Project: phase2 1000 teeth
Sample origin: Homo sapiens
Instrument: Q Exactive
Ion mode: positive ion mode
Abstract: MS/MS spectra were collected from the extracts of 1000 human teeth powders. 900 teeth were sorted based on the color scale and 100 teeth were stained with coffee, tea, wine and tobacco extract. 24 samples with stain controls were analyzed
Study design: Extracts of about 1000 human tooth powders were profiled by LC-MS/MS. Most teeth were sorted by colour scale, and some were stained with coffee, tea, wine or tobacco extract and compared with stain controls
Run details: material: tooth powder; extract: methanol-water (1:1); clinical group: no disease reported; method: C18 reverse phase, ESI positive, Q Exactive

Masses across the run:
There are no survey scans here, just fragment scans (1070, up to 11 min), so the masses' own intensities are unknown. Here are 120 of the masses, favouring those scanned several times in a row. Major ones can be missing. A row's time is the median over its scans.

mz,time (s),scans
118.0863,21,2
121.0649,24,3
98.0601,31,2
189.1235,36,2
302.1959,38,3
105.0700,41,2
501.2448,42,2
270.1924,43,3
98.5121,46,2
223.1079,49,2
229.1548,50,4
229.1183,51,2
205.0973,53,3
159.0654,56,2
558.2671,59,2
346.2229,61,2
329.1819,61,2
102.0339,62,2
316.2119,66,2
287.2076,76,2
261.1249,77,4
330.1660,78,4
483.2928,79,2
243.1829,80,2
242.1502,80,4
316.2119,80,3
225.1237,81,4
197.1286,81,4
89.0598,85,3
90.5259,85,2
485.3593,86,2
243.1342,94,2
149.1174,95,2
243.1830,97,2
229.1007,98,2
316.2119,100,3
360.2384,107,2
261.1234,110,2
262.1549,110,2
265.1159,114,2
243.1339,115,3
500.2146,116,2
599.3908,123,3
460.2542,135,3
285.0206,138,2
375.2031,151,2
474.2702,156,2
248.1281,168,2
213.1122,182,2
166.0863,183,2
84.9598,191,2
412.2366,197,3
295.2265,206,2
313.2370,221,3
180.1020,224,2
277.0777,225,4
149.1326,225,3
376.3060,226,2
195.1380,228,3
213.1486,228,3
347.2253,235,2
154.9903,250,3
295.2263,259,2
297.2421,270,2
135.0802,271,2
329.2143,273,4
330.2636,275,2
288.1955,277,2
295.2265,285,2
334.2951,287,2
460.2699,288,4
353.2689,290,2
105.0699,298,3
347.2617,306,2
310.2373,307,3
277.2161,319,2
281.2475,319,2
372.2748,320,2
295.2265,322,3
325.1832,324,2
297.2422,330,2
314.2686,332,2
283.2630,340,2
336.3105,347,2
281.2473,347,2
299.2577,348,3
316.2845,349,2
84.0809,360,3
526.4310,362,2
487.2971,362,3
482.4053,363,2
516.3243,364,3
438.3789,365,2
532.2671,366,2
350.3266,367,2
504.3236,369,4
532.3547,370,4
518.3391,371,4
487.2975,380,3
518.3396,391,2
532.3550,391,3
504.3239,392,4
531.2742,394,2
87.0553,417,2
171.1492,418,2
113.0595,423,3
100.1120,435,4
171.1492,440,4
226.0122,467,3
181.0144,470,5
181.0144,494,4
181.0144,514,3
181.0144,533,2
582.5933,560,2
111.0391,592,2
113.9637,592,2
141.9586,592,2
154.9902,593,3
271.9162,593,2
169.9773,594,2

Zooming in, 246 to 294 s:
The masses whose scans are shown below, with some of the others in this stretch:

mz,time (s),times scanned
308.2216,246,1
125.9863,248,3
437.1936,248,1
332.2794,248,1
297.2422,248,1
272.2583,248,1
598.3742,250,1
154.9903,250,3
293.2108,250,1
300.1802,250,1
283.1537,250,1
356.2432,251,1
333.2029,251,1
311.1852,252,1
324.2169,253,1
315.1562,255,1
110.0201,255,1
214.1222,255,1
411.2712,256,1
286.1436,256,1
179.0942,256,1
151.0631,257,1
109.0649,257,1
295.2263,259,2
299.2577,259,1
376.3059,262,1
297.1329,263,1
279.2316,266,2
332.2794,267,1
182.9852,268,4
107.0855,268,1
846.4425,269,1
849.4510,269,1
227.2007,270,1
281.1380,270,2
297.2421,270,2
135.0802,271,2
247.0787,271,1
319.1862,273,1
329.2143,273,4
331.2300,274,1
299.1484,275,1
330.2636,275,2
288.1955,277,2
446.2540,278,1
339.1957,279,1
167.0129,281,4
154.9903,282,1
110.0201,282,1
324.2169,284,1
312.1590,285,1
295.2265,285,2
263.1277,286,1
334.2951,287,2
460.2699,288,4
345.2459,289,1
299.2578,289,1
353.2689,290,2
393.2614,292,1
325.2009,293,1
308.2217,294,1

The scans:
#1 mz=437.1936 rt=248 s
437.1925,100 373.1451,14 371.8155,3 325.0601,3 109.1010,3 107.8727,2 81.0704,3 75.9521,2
Composition C24H30NaO6+; not identified further. This ion alone may not settle the call.

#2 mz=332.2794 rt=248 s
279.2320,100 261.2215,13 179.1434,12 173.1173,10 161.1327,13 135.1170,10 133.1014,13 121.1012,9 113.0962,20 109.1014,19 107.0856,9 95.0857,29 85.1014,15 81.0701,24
Likely formula C18H34O4 ([M+NH4]+, ion C18H38NO4+). Confidence 0.95.
Annotated peaks:
- 81.0701 C6H9+
- 85.1014 C6H13+
- 95.0857 C7H11+
- 107.0856 C8H11+
- 109.1014 C8H13+
- 113.0962 C7H13O+
- 121.1012 C9H13+
- 133.1014 C10H13+
- 135.1170 C10H15+
- 161.1327 C12H17+
- 173.1173 C9H17O3+ (C9H21NO lost)
- 179.1434 C12H19O+
- 261.2215 C18H29O+
- 279.2320 C18H31O2+ (2 H2O + NH3 lost)

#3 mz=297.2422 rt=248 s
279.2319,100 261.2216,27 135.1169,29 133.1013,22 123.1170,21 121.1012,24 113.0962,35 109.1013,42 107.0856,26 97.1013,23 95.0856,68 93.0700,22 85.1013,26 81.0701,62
Appears at about the same time as scan 2, and together they fit one molecule, C18H34O4, as [M+NH4]+ there and [M+H-H2O]+ here. The ion is then C18H33O3+.
Annotated peaks:
- 81.0701 C6H9+
- 85.1013 C6H13+
- 93.0700 C7H9+
- 95.0856 C7H11+
- 97.1013 C7H13+
- 107.0856 C8H11+ (C10H22O3 lost)
- 109.1013 C8H13+ (C10H20O3 lost)
- 113.0962 C7H13O+ (C11H20O2 lost)
- 121.1012 C9H13+ (C9H20O3 lost)
- 123.1170 C9H15+ (C9H18O3 lost)
- 133.1013 C10H13+
- 135.1169 C10H15+ (C8H18O3 lost)
- 261.2216 C18H29O+ (2 H2O lost)
- 279.2319 C18H31O2+ (H2O lost)

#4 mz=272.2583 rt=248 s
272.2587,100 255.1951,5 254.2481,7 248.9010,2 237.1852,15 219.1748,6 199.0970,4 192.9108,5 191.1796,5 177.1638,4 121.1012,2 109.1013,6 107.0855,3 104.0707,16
Composition C16H34NO2+; not identified further. A better scan would help confirm this. Confidence 0.97.
Annotated peaks:
- 104.0707 C4H10NO2+ (C12H24 lost)
- 107.0855 C8H11+
- 109.1013 C8H13+
- 121.1012 C9H13+
- 177.1638 C13H21+
- 191.1796 C14H23+
- 254.2481 C16H32NO+ (H2O lost)
- 272.2587 C16H34NO2+ (precursor)

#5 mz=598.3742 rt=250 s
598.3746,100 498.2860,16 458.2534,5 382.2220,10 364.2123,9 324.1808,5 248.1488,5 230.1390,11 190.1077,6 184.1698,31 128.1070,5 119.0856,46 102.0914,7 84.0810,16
Formula candidates: C35H52NO7+, score 0.75. Assuming C35H52NO7+: fragment formulas: 498.2860 C29H40NO6+, 458.2534 C26H36NO6+, 382.2220 C20H32NO6+, 364.2123 C20H30NO5+, 324.1808 C17H26NO5+, 248.1488 C11H22NO5+, 230.1390 C11H20NO4+, 190.1077 C8H16NO4+, 184.1698 C11H22NO+, 119.0856 C9H11+.

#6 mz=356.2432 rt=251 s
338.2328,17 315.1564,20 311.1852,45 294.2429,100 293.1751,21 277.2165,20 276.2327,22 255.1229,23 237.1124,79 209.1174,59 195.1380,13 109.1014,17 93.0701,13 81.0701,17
Best ion formula, uncertain: C19H34NO5+. Confidence 0.82.
Chance of each structure:
- Dodecyl gallate, CCCCCCCCCCCCOC(=O)c1cc(O)c(O)c(O)c1 as [M+NH4]+ 0.08
- CCCCCC(O)C=CC=C(CCCCCCCC(=O)OC)[N+](=O)[O-] as [M+H]+ 0.04
- something else 0.88
Annotated peaks:
- 81.0701 C6H9+
- 93.0701 C7H9+
- 109.1014 C8H13+
- 195.1380 C12H19O2+ (C7H15NO3 lost)
- 209.1174 C12H17O3+ (C7H17NO2 lost)
- 255.1229 C13H19O5+ (C6H15N lost)
- 276.2327 C18H30NO+ (CH4O4 lost)
- 277.2165 C18H29O2+ (CH5NO3 lost)
- 293.1751 C17H25O4+
- 294.2429 C18H32NO2+ (CH2O3 lost)
- 311.1852 C17H27O5+ (C2H7N lost)
- 338.2328 C19H32NO4+ (H2O lost)

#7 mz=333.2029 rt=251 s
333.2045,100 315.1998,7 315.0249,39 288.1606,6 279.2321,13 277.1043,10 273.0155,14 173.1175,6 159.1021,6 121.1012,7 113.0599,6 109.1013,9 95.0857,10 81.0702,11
Composition C18H30NaO4+; not identified further. A better scan would help confirm this.

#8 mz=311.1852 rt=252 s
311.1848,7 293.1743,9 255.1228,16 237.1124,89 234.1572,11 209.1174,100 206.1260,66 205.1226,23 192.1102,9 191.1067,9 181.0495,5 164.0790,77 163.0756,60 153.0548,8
Likely formula C17H26O5 ([M+H]+, ion C17H27O5+). A better scan would help confirm this. Confidence 0.83.
Annotated peaks:
- 153.0548 C8H9O3+ (C9H18O2 lost)
- 163.0756 C10H11O2+ (C7H16O3 lost)
- 181.0495 C9H9O4+ (C8H18O lost)
- 191.1067 C12H15O2+ (C5H12O3 lost)
- 205.1226 C13H17O2+ (C4H10O3 lost)
- 209.1174 C12H17O3+ (C5H10O2 lost)
- 237.1124 C13H17O4+ (C4H10O lost)
- 255.1228 C13H19O5+ (C4H8 lost)
- 293.1743 C17H25O4+ (H2O lost)
- 311.1848 C17H27O5+ (precursor)

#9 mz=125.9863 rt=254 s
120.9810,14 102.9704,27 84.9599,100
Likely calcium adduct ion: CaC3H4NO2+. Confidence 0.65.

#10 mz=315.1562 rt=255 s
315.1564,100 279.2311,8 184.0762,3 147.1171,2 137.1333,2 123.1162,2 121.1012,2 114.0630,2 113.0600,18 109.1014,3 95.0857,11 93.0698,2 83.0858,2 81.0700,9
Best ion formula, uncertain: C17H24NaO4+. Confidence 0.55.
Annotated peaks:
- 81.0700 C6H9+
- 83.0858 C6H11+
- 93.0698 C7H9+
- 95.0857 C7H11+
- 109.1014 C8H13+
- 113.0600 C6H9O2+
- 121.1012 C9H13+ (C8H11NaO4 lost)
- 123.1162 C9H15+ (C8H9NaO4 lost)
- 137.1333 C10H17+ (C7H7NaO4 lost)
- 147.1171 C11H15+ (C6H9NaO4 lost)
- 315.1564 C17H24NaO4+ (precursor)

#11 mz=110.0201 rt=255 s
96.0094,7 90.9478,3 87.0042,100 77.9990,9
Reads as inorganic or metal-containing ion. Confidence 0.92.

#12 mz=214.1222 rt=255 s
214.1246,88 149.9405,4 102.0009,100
Composition C14H16NO+; not identified further. A better scan would help confirm this.

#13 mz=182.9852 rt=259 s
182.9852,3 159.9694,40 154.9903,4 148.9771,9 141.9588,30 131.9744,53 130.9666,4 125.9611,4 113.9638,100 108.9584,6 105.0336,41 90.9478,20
Reads as inorganic or metal-containing ion. Confidence 0.80.

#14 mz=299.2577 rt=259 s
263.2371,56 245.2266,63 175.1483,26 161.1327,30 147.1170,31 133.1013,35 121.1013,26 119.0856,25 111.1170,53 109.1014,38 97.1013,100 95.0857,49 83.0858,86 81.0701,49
Likely formula C18H34O3 ([M+H]+, ion C18H35O3+). Confidence 0.80.
Chance of each structure for C18H34O3 [M+H]+:
- FA 18:1+1O, CCCCCCCCC1OC1CCCCCCCC(=O)O 0.31
- 10-Oxooctadecanoic acid, CCCCCCCCC(=O)CCCCCCCCC(=O)O 0.05
- 12-Oxooctadecanoic acid, CCCCCCC(=O)CCCCCCCCCCC(=O)O 0.04
- something else 0.60
Annotated peaks:
- 81.0701 C6H9+
- 83.0858 C6H11+
- 95.0857 C7H11+
- 97.1013 C7H13+
- 109.1014 C8H13+ (C10H22O3 lost)
- 111.1170 C8H15+ (C10H20O3 lost)
- 119.0856 C9H11+
- 121.1013 C9H13+
- 133.1013 C10H13+
- 147.1170 C11H15+
- 161.1327 C12H17+
- 245.2266 C18H29+ (3 H2O lost)
- 263.2371 C18H31O+ (2 H2O lost)

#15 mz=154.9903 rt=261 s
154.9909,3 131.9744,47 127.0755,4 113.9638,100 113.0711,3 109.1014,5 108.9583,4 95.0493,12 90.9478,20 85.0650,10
Likely iron adduct ion: FeC4H7N2O+. Confidence 0.92.

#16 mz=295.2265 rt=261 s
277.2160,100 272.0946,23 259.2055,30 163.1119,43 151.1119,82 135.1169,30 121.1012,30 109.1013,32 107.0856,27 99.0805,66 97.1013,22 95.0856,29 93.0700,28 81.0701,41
Likely formula C18H30O3 ([M+H]+, ion C18H31O3+). Confidence 0.84. Class: Fatty Acyls.
Annotated peaks:
- 81.0701 C6H9+
- 93.0700 C7H9+
- 95.0856 C7H11+
- 97.1013 C7H13+ (C11H18O3 lost)
- 99.0805 C6H11O+ (C12H20O2 lost)
- 107.0856 C8H11+ (C10H20O3 lost)
- 109.1013 C8H13+ (C10H18O3 lost)
- 121.1012 C9H13+ (C9H18O3 lost)
- 135.1169 C10H15+ (C8H16O3 lost)
- 151.1119 C10H15O+ (C8H16O2 lost)
- 163.1119 C11H15O+ (C7H16O2 lost)
- 259.2055 C18H27O+ (2 H2O lost)
- 277.2160 C18H29O2+ (H2O lost)

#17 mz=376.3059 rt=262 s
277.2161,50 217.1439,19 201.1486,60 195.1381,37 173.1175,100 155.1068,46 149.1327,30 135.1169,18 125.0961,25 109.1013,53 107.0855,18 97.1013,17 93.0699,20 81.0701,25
Likely formula C20H38O5 ([M+NH4]+, ion C20H42NO5+). Confidence 0.91.
Annotated peaks:
- 81.0701 C6H9+
- 93.0699 C7H9+
- 97.1013 C7H13+
- 107.0855 C8H11+
- 109.1013 C8H13+
- 125.0961 C8H13O+
- 135.1169 C10H15+
- 149.1327 C11H17+
- 155.1068 C9H15O2+
- 173.1175 C9H17O3+
- 195.1381 C12H19O2+
- 201.1486 C11H21O3+ (C9H21NO2 lost)
- 217.1439 C11H21O4+ (C9H21NO lost)
- 277.2161 C18H29O2+

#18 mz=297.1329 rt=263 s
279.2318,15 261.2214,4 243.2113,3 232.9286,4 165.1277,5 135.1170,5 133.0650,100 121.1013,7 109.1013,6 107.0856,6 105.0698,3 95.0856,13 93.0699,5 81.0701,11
Likely formula C15H20O6 ([M+H]+, ion C15H21O6+). Confidence 0.73.
Annotated peaks:
- 81.0701 C6H9+
- 93.0699 C7H9+
- 95.0856 C7H11+
- 107.0856 C8H11+ (C7H10O6 lost)
- 109.1013 C8H13+ (C7H8O6 lost)
- 121.1013 C9H13+ (C6H8O6 lost)
- 133.0650 C9H9O+ (C6H12O5 lost)
- 135.1170 C10H15+ (C5H6O6 lost)
- 165.1277 C11H17O+ (C4H4O5 lost)

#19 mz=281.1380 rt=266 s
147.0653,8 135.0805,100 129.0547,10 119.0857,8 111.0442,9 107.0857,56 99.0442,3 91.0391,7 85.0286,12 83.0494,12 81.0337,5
Composition C15H21O5+; not identified further. Confidence 0.99.
Chance of each structure for C15H22O6 [M+H-H2O]+:
- Cc1ccc(C2OC(CO)C(O)C(C(O)CO)O2)cc1C 0.09
- Cc1ccc(C2OCC(O)C(C(O)C(O)CO)O2)c(C)c1 0.05
- something else 0.86
Annotated peaks:
- 81.0337 C5H5O+
- 83.0494 C5H7O+ (C10H14O4 lost)
- 85.0286 C4H5O2+ (C11H16O3 lost)
- 91.0391 C3H7O3+ (C12H14O2 lost)
- 107.0857 C8H11+ (C7H10O5 lost)
- 111.0442 C6H7O2+ (C9H14O3 lost)
- 119.0857 C9H11+ (C6H10O5 lost)
- 129.0547 C6H9O3+ (C9H12O2 lost)
- 135.0805 C9H11O+ (C6H10O4 lost)
- 147.0653 C6H11O4+ (C9H10O lost)

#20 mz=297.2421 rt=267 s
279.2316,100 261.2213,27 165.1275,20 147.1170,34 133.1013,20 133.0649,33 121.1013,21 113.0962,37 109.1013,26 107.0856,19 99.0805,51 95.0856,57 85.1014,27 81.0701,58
Composition C18H33O3+; not identified further. Confidence 1.00.
Annotated peaks:
- 81.0701 C6H9+
- 85.1014 C6H13+
- 95.0856 C7H11+
- 99.0805 C6H11O+ (C12H22O2 lost)
- 107.0856 C8H11+ (C10H22O3 lost)
- 109.1013 C8H13+ (C10H20O3 lost)
- 113.0962 C7H13O+ (C11H20O2 lost)
- 121.1013 C9H13+ (C9H20O3 lost)
- 133.0649 C9H9O+
- 133.1013 C10H13+
- 147.1170 C11H15+
- 165.1275 C11H17O+ (C7H16O2 lost)
- 261.2213 C18H29O+ (2 H2O lost)
- 279.2316 C18H31O2+ (H2O lost)

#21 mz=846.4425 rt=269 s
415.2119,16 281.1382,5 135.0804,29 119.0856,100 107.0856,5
[2M+NH4]+ of C24H30O6; a weak lead is Dimethyldibenzylidene sorbitol, Cc1ccc(C2OC3COC(c4ccc(C)c(C)c4)OC3C(C(O)CO)O2)cc1C or something close to it. This ion alone may not settle the call. Confidence 0.51.
Annotated peaks:
- 107.0856 C8H11+
- 119.0856 C9H11+
- 135.0804 C9H11O+
- 281.1382 C15H21O5+
- 415.2119 C24H31O6+

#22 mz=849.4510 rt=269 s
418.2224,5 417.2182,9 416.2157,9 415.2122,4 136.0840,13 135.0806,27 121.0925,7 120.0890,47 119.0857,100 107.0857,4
Fragments with one fitting formula: 135.0806 C9H11O+, 119.0857 C9H11+.

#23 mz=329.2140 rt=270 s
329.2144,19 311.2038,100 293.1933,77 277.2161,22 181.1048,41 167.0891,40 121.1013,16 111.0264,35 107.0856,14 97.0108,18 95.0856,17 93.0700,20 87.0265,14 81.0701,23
Best ion formula, uncertain: C18H33O3S+. Confidence 0.76.
Annotated peaks:
- 81.0701 C6H9+
- 87.0265 C4H7S+
- 93.0700 C7H9+
- 95.0856 C7H11+
- 97.0108 C5H5S+
- 107.0856 C8H11+
- 111.0264 C6H7S+
- 121.1013 C9H13+
- 167.0891 C10H15S+ (C8H18O3 lost)
- 181.1048 C11H17S+ (C7H16O3 lost)
- 277.2161 C18H29O2+
- 293.1933 C18H29OS+ (2 H2O lost)
- 311.2038 C18H31O2S+ (H2O lost)
- 329.2144 C18H33O3S+ (precursor)

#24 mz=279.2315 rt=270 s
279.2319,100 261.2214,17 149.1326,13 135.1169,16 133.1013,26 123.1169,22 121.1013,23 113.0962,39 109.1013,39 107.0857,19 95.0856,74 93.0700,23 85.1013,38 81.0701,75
Composition C18H31O2+; not identified further. Confidence 1.00.
Annotated peaks:
- 81.0701 C6H9+ (C12H22O2 lost)
- 85.1013 C6H13+ (C12H18O2 lost)
- 93.0700 C7H9+ (C11H22O2 lost)
- 95.0856 C7H11+ (C11H20O2 lost)
- 107.0857 C8H11+ (C10H20O2 lost)
- 109.1013 C8H13+ (C10H18O2 lost)
- 113.0962 C7H13O+ (C11H18O lost)
- 121.1013 C9H13+ (C9H18O2 lost)
- 123.1169 C9H15+ (C9H16O2 lost)
- 133.1013 C10H13+ (C8H18O2 lost)
- 135.1169 C10H15+ (C8H16O2 lost)
- 149.1326 C11H17+ (C7H14O2 lost)
- 261.2214 C18H29O+ (H2O lost)
- 279.2319 C18H31O2+ (precursor)

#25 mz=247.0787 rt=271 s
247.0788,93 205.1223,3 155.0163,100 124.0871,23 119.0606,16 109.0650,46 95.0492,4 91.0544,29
Likely 1-methyl-4-(4-methylphenyl)sulfonylbenzene, Cc1ccc(S(=O)(=O)c2ccc(C)cc2)cc1 (C14H14O2S, [M+H]+). Confidence 0.73. Class: Benzene and substituted derivatives.
Chance of each structure for C14H14O2S [M+H]+:
- 1-methyl-4-(4-methylphenyl)sulfonylbenzene, Cc1ccc(S(=O)(=O)c2ccc(C)cc2)cc1 0.73
- something else 0.27
Annotated peaks:
- 91.0544 C7H7+ (piece *c1ccc(C)cc1)
- 95.0492 C6H7O+ (C8H8OS lost)
- 109.0650 C7H9O+ (C7H6OS lost)
- 155.0163 C7H7O2S+ (piece *S(=O)(=O)c1ccc(C)cc1)
- 247.0788 C14H15O2S+ (precursor)

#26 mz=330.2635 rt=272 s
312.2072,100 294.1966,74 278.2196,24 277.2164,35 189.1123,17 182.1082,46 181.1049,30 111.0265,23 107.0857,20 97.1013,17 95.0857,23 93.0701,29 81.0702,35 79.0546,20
Likely formula C18H32O4 ([M+NH4]+, ion C18H36NO4+).

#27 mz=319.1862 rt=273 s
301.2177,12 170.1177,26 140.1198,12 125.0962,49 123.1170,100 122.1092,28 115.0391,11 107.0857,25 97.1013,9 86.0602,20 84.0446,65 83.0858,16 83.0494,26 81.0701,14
Formula candidates: C14H27N2O6+, score 0.54. The first would be C14H26N2O6 as [M+H]+. Assuming C14H27N2O6+: assigned ions: 170.1177 C9H16NO2+, 125.0962 C8H13O+, 123.1170 C9H15+, 115.0391 C5H7O3+, 107.0857 C8H11+, 97.1013 C7H13+, 86.0602 C4H8NO+, 84.0446 C4H6NO+, 83.0858 C6H11+, 83.0494 C5H7O+, 81.0701 C6H9+.

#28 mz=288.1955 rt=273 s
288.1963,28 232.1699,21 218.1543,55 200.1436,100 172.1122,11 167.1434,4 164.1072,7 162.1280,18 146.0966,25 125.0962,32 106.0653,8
Composition C18H26NO2+; not identified further. Confidence 0.99.
Annotated peaks:
- 106.0653 C7H8N+ (C11H18O2 lost)
- 125.0962 C8H13O+ (C10H13NO lost)
- 146.0966 C10H12N+ (C8H14O2 lost)
- 162.1280 C11H16N+ (C7H10O2 lost)
- 164.1072 C10H14NO+ (C8H12O lost)
- 167.1434 C11H19O+ (C7H7NO lost)
- 172.1122 C12H14N+ (C6H12O2 lost)
- 200.1436 C14H18N+ (C4H8O2 lost)
- 218.1543 C14H20NO+ (C4H6O lost)
- 232.1699 C15H22NO+ (C3H4O lost)
- 288.1963 C18H26NO2+ (precursor)

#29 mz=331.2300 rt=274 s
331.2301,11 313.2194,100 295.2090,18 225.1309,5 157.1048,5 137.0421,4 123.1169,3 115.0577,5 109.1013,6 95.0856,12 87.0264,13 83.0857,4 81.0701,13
Likely formula C18H34O3S ([M+H]+, ion C18H35O3S+). Confidence 0.81.
Chance of each structure for C18H34O3S [M+H]+:
- O=C(O)CCCCCCCC1CCC(CCCCCCO)S1 (in silico) 0.07
- 8-[3-[(2R)-2-hydroxyoctyl]thiiran-2-yl]octanoic acid, CCCCCCC(O)CC1SC1CCCCCCCC(=O)O 0.04
- something else 0.89
Annotated peaks:
- 81.0701 C6H9+
- 87.0264 C4H7S+
- 95.0856 C7H11+
- 109.1013 C8H13+
- 115.0577 C6H11S+
- 157.1048 C9H17S+ (C9H18O3 lost)
- 295.2090 C18H31OS+ (2 H2O lost)
- 313.2194 C18H33O2S+ (H2O lost)
- 331.2301 C18H35O3S+ (precursor)

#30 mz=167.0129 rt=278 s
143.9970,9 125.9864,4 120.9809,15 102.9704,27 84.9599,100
Reads as inorganic or metal-containing ion. Confidence 0.80.

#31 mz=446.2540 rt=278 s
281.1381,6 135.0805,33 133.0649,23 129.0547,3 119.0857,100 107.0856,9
Likely formula C25H32O6 ([M+NH4]+, ion C25H36NO6+). Confidence 0.90.
Chance of each structure for C25H32O6 [M+NH4]+:
- Cc1ccc(C2OC(C(O)CO)C3OC(c4ccc(C)c(C)c4)OC(C)C3O2)cc1C 0.13
- Cc1ccc(C2OC3COC(c4ccc(C(C)C)cc4)OC3C(C(O)CO)O2)cc1C 0.09
- Cc1ccc(C2OCC3OC(c4ccc(C(C)C)cc4)OC(C(O)CO)C3O2)cc1C 0.05
- something else 0.73
Annotated peaks:
- 107.0856 C8H11+
- 119.0857 C9H11+
- 133.0649 C9H9O+
- 135.0805 C9H11O+
- 281.1381 C15H21O5+ (C10H15NO lost)

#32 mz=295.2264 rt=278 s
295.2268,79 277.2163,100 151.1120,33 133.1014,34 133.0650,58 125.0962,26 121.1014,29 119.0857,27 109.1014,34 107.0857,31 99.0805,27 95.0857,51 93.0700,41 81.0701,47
Composition C18H31O3+; not identified further. Confidence 1.00.
Annotated peaks:
- 81.0701 C6H9+
- 93.0700 C7H9+
- 95.0857 C7H11+
- 99.0805 C6H11O+ (C12H20O2 lost)
- 107.0857 C8H11+ (C10H20O3 lost)
- 109.1014 C8H13+ (C10H18O3 lost)
- 119.0857 C9H11+ (C9H20O3 lost)
- 121.1014 C9H13+ (C9H18O3 lost)
- 125.0962 C8H13O+ (C10H18O2 lost)
- 133.0650 C9H9O+
- 133.1014 C10H13+ (C8H18O3 lost)
- 151.1120 C10H15O+ (C8H16O2 lost)
- 277.2163 C18H29O2+ (H2O lost)
- 295.2268 C18H31O3+ (precursor)

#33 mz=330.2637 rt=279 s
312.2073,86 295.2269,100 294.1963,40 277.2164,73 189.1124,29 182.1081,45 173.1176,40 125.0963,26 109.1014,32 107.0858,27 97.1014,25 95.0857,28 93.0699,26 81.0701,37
Likely formula C18H32O4 ([M+NH4]+, ion C18H36NO4+). Confidence 0.99.
Annotated peaks:
- 81.0701 C6H9+
- 93.0699 C7H9+
- 95.0857 C7H11+
- 97.1014 C7H13+
- 107.0858 C8H11+
- 109.1014 C8H13+
- 125.0963 C8H13O+
- 173.1176 C9H17O3+ (C9H19NO lost)
- 189.1124 C9H17O4+ (C9H19N lost)
- 277.2164 C18H29O2+ (2 H2O + NH3 lost)
- 295.2269 C18H31O3+ (H2O + NH3 lost)

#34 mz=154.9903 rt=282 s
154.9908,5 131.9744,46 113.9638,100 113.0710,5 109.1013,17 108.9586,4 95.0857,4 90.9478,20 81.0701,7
Likely iron adduct ion: FeC4H7N2O+. Confidence 0.92.

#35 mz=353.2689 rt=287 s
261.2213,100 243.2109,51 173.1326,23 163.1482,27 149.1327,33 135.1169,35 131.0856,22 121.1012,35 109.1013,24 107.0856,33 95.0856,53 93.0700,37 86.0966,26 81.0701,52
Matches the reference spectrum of MG 18:3: C21H36O4, ion [M+H]+. (monoacylglycerol).
Annotated peaks:
- 81.0701 C6H9+
- 93.0700 C7H9+
- 95.0856 C7H11+
- 107.0856 C8H11+
- 109.1013 C8H13+
- 121.1012 C9H13+
- 131.0856 C10H11+
- 135.1169 C10H15+
- 149.1327 C11H17+
- 163.1482 C12H19+ (C9H18O4 lost)
- 173.1326 C13H17+
- 243.2109 C18H27+
- 261.2213 C18H29O+ (C3H8O3 lost)

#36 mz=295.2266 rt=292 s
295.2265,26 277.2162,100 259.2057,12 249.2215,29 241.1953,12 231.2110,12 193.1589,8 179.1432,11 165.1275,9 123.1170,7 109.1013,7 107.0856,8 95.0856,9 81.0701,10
Likely formula C18H30O3 ([M+H]+, ion C18H31O3+). Confidence 0.88.
Chance of each structure for C18H30O3 [M+H]+:
- 13-(3-oxocyclopenten-1-yl)tridecanoic acid, O=C(O)CCCCCCCCCCCCC1=CC(=O)CC1 0.08
- CCCCCC1=C(CCCCCCCC(=O)O)CCC1=O (in silico) 0.04
- 8-((1R,5S)-2-oxo-5-pentylcyclopent-3-en-1-yl)octanoic acid, CCCCCC1C=CC(=O)C1CCCCCCCC(=O)O 0.04
- something else 0.84
Annotated peaks:
- 81.0701 C6H9+
- 95.0856 C7H11+
- 107.0856 C8H11+ (C10H20O3 lost)
- 109.1013 C8H13+ (C10H18O3 lost)
- 123.1170 C9H15+ (C9H16O3 lost)
- 165.1275 C11H17O+ (C7H14O2 lost)
- 179.1432 C12H19O+ (C6H12O2 lost)
- 193.1589 C13H21O+ (C5H10O2 lost)
- 231.2110 C17H27+ (CH2O2 + H2O lost)
- 241.1953 C18H25+ (3 H2O lost)
- 249.2215 C17H29O+ (CH2O2 lost)
- 259.2057 C18H27O+ (2 H2O lost)
- 277.2162 C18H29O2+ (H2O lost)
- 295.2265 C18H31O3+ (precursor)

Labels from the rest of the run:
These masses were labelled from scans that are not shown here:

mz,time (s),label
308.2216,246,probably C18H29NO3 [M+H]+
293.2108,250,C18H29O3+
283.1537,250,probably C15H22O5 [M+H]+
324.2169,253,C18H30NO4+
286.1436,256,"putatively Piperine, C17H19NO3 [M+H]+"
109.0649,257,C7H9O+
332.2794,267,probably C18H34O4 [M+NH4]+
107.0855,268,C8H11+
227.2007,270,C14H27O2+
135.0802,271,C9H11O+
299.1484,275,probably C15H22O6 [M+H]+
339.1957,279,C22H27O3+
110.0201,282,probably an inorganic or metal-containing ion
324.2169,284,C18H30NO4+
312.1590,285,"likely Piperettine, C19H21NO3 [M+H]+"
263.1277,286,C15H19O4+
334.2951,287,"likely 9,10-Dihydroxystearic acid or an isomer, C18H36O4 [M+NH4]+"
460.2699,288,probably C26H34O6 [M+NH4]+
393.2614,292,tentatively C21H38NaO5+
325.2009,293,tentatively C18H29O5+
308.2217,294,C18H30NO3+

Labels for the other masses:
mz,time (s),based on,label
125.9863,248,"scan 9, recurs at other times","probably a calcium adduct ion (perhaps background, or a peak's tail)"
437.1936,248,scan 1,probably C24H30NaO6+
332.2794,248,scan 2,probably C18H34O4 [M+NH4]+
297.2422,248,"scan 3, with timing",probably [M+H-H2O]+ of the molecule that gives 332.2794 (C18H34O4)
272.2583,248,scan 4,probably C16H34NO2+
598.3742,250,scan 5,not assigned
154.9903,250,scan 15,probably an iron adduct ion
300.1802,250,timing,probably [M+NH4]+ of the molecule that gives 283.1537 (C15H22O5)
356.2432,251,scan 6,tentatively C19H34NO5+
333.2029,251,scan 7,probably C18H30NaO4+
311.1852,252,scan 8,probably C17H26O5 [M+H]+
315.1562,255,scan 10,tentatively C17H24NaO4+
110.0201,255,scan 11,probably an inorganic or metal-containing ion
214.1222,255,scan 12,probably C14H16NO+
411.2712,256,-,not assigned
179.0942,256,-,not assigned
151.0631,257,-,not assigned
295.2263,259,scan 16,probably C18H30O3 [M+H]+
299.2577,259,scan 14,probably C18H34O3 [M+H]+
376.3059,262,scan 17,probably C20H38O5 [M+NH4]+
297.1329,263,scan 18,probably C15H20O6 [M+H]+
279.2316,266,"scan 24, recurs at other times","C18H31O2+ (perhaps background, or a peak's tail)"
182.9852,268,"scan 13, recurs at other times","probably an inorganic or metal-containing ion (perhaps background, or a peak's tail)"
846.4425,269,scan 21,"tentatively Dimethyldibenzylidene sorbitol or an isomer, C24H30O6 [2M+NH4]+"
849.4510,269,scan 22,not assigned
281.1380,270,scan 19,C15H21O5+
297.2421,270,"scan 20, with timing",probably [M+H-H2O]+ of the molecule that gives 332.2794 (C18H34O4)
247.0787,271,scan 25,"likely 1-methyl-4-(4-methylphenyl)sulfonylbenzene, C14H14O2S [M+H]+, usually a lab contaminant"
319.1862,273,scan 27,not assigned
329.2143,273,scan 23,tentatively C18H33O3S+
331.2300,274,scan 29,probably C18H34O3S [M+H]+
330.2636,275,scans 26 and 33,probably C18H32O4 [M+NH4]+
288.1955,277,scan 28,C18H26NO2+
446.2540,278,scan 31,probably C25H32O6 [M+NH4]+
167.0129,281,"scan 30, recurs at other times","probably an inorganic or metal-containing ion (perhaps background, or a peak's tail)"
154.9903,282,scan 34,probably an iron adduct ion
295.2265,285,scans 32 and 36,probably C18H30O3 [M+H]+
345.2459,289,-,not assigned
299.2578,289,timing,"probably [M+H-H2O]+ of the molecule that gives 334.2951 (likely 9,10-Dihydroxystearic acid or an isomer)"
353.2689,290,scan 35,"putatively MG 18:3, C21H36O4 [M+H]+"

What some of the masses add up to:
- At 248 s, 2 masses probably come from one molecule, C18H34O4: 332.2794 [M+NH4]+ and 297.2422 [M+H-H2O]+.
- At 250 s, 2 masses probably come from one molecule, C15H22O5: 283.1537 [M+H]+ and 300.1802 [M+NH4]+.
- At 267 s, 2 masses probably come from one molecule, C18H34O4: 332.2794 [M+NH4]+ and 297.2421 [M+H-H2O]+.
- At 287 s, 2 masses probably come from one molecule, likely 9,10-Dihydroxystearic acid or an isomer (C18H36O4): 334.2951 [M+NH4]+ and 299.2578 [M+H-H2O]+.